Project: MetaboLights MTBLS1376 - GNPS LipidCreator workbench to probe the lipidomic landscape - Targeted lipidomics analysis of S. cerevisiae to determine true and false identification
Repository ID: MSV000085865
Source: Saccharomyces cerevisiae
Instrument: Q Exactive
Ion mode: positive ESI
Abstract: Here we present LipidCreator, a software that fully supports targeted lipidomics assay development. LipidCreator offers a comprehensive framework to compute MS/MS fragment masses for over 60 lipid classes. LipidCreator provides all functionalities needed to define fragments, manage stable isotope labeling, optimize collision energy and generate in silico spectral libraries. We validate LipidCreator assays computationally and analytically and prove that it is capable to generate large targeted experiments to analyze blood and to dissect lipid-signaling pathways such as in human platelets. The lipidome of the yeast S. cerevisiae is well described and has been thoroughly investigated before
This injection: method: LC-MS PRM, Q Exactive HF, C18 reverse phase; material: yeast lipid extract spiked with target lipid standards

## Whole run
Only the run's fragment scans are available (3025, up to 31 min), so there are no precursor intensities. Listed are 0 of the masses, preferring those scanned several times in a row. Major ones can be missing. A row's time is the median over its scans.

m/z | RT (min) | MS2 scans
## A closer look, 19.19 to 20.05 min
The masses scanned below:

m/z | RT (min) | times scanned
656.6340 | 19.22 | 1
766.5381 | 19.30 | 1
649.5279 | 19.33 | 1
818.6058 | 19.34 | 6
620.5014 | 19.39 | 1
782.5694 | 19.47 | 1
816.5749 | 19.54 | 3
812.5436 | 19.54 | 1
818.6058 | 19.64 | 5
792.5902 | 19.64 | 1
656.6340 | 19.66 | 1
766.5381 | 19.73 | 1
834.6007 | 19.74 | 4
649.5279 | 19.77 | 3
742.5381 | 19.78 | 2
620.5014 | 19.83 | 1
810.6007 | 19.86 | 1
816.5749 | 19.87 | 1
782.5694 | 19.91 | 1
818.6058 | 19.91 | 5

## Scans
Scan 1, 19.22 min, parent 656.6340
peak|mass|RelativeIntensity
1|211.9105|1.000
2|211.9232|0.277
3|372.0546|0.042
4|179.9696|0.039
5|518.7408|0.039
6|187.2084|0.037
Reads as inorganic or metal-containing ion.

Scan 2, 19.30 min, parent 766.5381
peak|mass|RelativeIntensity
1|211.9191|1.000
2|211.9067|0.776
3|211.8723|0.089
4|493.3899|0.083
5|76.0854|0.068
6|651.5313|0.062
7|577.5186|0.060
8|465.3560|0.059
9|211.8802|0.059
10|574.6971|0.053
Best ion formula, uncertain: C43H77NO8P+. Some main peaks are unassigned, so the spectrum may be mixed.

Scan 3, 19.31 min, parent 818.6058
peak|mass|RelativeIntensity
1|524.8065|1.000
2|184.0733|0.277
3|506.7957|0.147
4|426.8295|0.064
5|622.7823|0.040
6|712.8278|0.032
Best ion formula, uncertain: C48H85NO7P+. The call may need more than this one scan. Some main peaks are unassigned, so the spectrum may be mixed.

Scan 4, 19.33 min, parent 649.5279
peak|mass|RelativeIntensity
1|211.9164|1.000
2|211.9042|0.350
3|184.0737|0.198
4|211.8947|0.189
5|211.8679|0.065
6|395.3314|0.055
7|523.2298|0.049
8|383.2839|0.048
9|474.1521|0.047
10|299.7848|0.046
Best ion formula, uncertain: C35H74N2O6P+. Some main peaks are unassigned, so the spectrum may be mixed.

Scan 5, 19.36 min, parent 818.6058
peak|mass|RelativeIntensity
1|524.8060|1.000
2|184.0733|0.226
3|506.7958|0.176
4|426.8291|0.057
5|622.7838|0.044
Best ion formula, uncertain: C48H85NO7P+. The call may need more than this one scan. Some main peaks are unassigned, so the spectrum may be mixed.

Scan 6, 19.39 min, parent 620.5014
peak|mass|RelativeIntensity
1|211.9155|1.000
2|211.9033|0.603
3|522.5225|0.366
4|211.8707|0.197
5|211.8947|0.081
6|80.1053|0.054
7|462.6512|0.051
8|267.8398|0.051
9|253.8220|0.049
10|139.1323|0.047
The ion is C34H71NO6P+. A better scan would help confirm this. Some main peaks are unassigned, so the spectrum may be mixed.

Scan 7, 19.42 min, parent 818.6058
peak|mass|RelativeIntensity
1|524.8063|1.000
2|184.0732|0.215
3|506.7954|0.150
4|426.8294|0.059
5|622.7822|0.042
Best ion formula, uncertain: C48H85NO7P+. The call may need more than this one scan. Some main peaks are unassigned, so the spectrum may be mixed.

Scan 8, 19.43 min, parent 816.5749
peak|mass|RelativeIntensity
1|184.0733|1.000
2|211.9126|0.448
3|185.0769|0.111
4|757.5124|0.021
A weak lead: PC 36:3;O2, C44H82NO10P, [M+H]+.

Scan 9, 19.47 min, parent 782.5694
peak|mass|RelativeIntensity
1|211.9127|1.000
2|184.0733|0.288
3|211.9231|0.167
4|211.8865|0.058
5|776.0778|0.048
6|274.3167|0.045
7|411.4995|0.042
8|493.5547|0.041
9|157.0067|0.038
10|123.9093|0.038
The ion is C44H81NO8P+. Some main peaks are unassigned, so the spectrum may be mixed.

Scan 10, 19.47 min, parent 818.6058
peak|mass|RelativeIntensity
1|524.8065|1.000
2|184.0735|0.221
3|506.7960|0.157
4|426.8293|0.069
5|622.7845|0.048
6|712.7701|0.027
Best ion formula, uncertain: C48H85NO7P+. The call may need more than this one scan. Some main peaks are unassigned, so the spectrum may be mixed.

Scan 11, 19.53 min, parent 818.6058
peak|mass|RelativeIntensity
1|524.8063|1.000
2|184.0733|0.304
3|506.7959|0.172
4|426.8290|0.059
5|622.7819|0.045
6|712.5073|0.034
Best ion formula, uncertain: C48H85NO7P+. The call may need more than this one scan. Some main peaks are unassigned, so the spectrum may be mixed.

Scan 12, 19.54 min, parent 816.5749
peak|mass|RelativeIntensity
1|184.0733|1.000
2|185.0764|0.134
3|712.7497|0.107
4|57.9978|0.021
A weak lead: PC 36:3;O2, C44H82NO10P, [M+H]+.

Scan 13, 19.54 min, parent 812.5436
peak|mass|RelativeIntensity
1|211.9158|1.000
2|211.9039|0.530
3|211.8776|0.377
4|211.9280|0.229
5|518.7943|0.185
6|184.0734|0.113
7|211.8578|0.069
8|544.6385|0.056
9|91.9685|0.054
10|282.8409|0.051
Best ion formula, uncertain: C44H79NO10P+. A better scan would help confirm this. Some main peaks are unassigned, so the spectrum may be mixed.

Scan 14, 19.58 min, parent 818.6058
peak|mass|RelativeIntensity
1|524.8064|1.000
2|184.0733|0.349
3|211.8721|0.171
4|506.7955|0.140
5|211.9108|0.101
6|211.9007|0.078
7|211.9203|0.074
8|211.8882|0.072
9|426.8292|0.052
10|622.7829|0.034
Best ion formula, uncertain: C48H85NO7P+. The call may need more than this one scan. Some main peaks are unassigned, so the spectrum may be mixed.

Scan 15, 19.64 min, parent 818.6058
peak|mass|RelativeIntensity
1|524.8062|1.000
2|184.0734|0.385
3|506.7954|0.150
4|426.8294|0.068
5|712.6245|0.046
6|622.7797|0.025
Best ion formula, uncertain: C48H85NO7P+. The call may need more than this one scan. Some main peaks are unassigned, so the spectrum may be mixed.

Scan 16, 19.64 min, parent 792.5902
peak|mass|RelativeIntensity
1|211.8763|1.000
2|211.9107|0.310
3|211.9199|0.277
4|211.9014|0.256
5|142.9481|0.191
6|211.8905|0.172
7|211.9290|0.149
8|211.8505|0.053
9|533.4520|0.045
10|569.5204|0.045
Best ion formula, uncertain: C46H83NO7P+. Some main peaks are unassigned, so the spectrum may be mixed.

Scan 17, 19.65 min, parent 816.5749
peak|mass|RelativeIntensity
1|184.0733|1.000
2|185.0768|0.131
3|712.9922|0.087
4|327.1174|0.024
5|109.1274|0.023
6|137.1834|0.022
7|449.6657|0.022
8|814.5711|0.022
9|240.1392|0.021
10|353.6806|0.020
A weak lead: PC 36:3;O2, C44H82NO10P, [M+H]+.

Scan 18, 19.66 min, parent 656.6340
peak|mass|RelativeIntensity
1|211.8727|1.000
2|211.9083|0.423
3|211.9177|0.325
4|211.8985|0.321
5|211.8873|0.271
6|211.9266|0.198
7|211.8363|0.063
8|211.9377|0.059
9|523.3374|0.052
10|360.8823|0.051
Reads as inorganic or metal-containing ion.

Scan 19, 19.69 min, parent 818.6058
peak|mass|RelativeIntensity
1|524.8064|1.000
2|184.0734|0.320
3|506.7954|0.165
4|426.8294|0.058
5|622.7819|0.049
Best ion formula, uncertain: C48H85NO7P+. The call may need more than this one scan. Some main peaks are unassigned, so the spectrum may be mixed.

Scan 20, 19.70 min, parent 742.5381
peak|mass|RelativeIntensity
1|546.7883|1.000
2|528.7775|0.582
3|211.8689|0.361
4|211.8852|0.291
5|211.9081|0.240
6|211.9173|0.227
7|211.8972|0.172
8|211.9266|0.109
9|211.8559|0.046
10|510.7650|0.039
Best ion formula, uncertain: C41H77NO8P+. A better scan would help confirm this. Some main peaks are unassigned, so the spectrum may be mixed.

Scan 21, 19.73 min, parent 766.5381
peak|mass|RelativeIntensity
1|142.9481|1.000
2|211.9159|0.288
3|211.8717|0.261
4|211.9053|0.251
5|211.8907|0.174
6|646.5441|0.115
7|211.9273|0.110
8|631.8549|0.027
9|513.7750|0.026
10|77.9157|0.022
Best ion formula, uncertain: C43H77NO8P+. A better scan would help confirm this. Some main peaks are unassigned, so the spectrum may be mixed.

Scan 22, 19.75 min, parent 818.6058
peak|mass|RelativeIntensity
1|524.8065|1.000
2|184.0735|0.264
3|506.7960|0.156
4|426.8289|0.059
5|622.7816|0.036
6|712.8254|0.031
Best ion formula, uncertain: C48H85NO7P+. The call may need more than this one scan. Some main peaks are unassigned, so the spectrum may be mixed.

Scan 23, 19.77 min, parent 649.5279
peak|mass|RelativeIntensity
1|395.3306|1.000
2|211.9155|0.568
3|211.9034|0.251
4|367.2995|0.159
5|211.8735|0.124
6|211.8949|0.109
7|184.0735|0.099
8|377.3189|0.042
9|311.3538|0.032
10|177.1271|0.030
Best ion formula, uncertain: C35H74N2O6P+. A better scan would help confirm this.

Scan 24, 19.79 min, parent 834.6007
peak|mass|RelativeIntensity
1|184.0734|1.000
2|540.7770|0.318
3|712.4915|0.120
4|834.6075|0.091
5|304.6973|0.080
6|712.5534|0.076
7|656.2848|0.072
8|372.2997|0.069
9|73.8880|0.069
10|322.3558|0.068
Fragments are those of a phosphatidylcholine. Mass fits PC 40:6, C48H84NO8P, as [M+H]+. Sum composition; the individual chains are not resolved.
Fragment ions: m/z 712.4915 C39H71NO8P+; m/z 834.6075 C48H85NO8P+ (precursor)

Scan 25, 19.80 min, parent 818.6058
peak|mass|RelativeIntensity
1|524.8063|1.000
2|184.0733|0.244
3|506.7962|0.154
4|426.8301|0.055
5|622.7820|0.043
Best ion formula, uncertain: C48H85NO7P+. The call may need more than this one scan. Some main peaks are unassigned, so the spectrum may be mixed.

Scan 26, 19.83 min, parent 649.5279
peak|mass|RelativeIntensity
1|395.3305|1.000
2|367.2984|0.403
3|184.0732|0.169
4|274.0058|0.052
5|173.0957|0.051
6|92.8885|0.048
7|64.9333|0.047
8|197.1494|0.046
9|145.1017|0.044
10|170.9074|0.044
Best ion formula, uncertain: C35H74N2O6P+.

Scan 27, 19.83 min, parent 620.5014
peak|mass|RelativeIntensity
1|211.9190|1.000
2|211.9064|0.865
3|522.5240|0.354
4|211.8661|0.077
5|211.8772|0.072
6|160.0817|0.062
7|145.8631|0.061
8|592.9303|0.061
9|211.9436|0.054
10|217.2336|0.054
The ion is C34H71NO6P+. A better scan would help confirm this. Some main peaks are unassigned, so the spectrum may be mixed.

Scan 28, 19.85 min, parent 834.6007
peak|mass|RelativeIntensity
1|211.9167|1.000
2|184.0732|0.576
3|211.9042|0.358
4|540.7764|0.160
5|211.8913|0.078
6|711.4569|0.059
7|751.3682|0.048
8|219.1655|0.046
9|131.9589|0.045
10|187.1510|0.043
[M+H]+ of PC 40:6, C48H84NO8P (rule-based lipid annotation).

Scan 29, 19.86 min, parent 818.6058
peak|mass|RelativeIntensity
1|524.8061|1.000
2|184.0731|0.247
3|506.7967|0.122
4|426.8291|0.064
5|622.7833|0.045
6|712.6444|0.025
Best ion formula, uncertain: C48H85NO7P+. The call may need more than this one scan. Some main peaks are unassigned, so the spectrum may be mixed.

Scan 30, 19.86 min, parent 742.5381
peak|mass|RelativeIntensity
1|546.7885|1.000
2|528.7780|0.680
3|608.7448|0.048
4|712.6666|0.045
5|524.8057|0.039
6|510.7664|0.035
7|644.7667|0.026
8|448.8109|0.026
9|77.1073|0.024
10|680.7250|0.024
Best ion formula, uncertain: C41H77NO8P+. The call may need more than this one scan. Some main peaks are unassigned, so the spectrum may be mixed.

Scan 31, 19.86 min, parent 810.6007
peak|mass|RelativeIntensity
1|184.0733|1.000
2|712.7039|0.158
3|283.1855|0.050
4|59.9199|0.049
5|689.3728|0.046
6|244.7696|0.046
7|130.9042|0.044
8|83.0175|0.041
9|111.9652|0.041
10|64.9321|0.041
PC 38:4, C46H84NO8P, [M+H]+; phosphatidylcholine by its class-specific fragments.

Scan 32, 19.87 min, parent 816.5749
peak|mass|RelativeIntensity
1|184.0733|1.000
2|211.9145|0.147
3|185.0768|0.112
A weak lead: PC 36:3;O2, C44H82NO10P, [M+H]+.

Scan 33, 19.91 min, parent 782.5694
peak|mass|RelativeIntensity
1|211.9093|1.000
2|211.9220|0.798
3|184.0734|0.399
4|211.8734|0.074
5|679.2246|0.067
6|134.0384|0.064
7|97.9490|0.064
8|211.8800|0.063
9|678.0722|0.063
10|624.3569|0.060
Best ion formula, uncertain: C44H81NO8P+. Some main peaks are unassigned, so the spectrum may be mixed.

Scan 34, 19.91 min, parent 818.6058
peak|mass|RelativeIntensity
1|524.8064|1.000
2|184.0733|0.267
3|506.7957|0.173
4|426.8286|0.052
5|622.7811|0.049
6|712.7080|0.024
Best ion formula, uncertain: C48H85NO7P+. The call may need more than this one scan. Some main peaks are unassigned, so the spectrum may be mixed.

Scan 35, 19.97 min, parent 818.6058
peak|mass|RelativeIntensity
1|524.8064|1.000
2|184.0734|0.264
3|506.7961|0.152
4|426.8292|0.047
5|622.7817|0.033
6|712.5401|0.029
Best ion formula, uncertain: C48H85NO7P+. The call may need more than this one scan. Some main peaks are unassigned, so the spectrum may be mixed.

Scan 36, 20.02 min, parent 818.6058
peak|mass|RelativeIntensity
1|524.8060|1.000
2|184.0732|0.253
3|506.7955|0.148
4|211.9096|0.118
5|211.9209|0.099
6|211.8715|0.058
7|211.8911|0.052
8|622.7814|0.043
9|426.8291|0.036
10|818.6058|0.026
Best ion formula, uncertain: C48H85NO7P+. The call may need more than this one scan. Some main peaks are unassigned, so the spectrum may be mixed.

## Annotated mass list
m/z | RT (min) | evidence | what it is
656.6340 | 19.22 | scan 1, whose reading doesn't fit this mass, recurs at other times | no label (perhaps background, or a peak's tail)
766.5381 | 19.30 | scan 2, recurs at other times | tentatively C43H77NO8P+ (the spectrum may be mixed) (perhaps background, or a peak's tail)
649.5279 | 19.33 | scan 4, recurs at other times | tentatively C35H74N2O6P+ (the spectrum may be mixed) (perhaps background, or a peak's tail)
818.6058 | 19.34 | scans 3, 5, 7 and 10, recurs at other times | tentatively C48H85NO7P+ (the spectrum may be mixed) (perhaps background, or a peak's tail)
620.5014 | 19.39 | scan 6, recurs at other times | probably C34H71NO6P+ (the spectrum may be mixed) (perhaps background, or a peak's tail)
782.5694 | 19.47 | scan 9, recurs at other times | probably C44H81NO8P+ (the spectrum may be mixed) (perhaps background, or a peak's tail)
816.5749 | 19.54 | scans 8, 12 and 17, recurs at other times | tentatively PC 36:3;O2, C44H82NO10P [M+H]+ (perhaps background, or a peak's tail)
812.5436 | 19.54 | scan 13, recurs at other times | tentatively C44H79NO10P+ (the spectrum may be mixed) (perhaps background, or a peak's tail)
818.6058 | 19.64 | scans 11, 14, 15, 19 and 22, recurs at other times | tentatively C48H85NO7P+ (the spectrum may be mixed) (perhaps background, or a peak's tail)
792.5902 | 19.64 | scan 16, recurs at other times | tentatively C46H83NO7P+ (the spectrum may be mixed) (perhaps background, or a peak's tail)
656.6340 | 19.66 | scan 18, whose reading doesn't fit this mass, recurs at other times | no label (perhaps background, or a peak's tail)
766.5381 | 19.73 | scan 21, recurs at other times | tentatively C43H77NO8P+ (the spectrum may be mixed) (perhaps background, or a peak's tail)
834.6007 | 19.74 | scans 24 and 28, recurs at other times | PC 40:6, C48H84NO8P [M+H]+ (perhaps background, or a peak's tail)
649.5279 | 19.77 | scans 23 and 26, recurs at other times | tentatively C35H74N2O6P+ (perhaps background, or a peak's tail)
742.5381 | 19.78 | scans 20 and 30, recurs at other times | tentatively C41H77NO8P+ (the spectrum may be mixed) (perhaps background, or a peak's tail)
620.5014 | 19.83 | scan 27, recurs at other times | probably C34H71NO6P+ (the spectrum may be mixed) (perhaps background, or a peak's tail)
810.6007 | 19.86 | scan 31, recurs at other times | PC 38:4, C46H84NO8P [M+H]+ (perhaps background, or a peak's tail)
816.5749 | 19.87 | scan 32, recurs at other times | tentatively PC 36:3;O2, C44H82NO10P [M+H]+ (perhaps background, or a peak's tail)
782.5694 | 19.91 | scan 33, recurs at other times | tentatively C44H81NO8P+ (the spectrum may be mixed) (perhaps background, or a peak's tail)
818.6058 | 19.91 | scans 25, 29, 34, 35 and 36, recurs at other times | tentatively C48H85NO7P+ (the spectrum may be mixed) (perhaps background, or a peak's tail)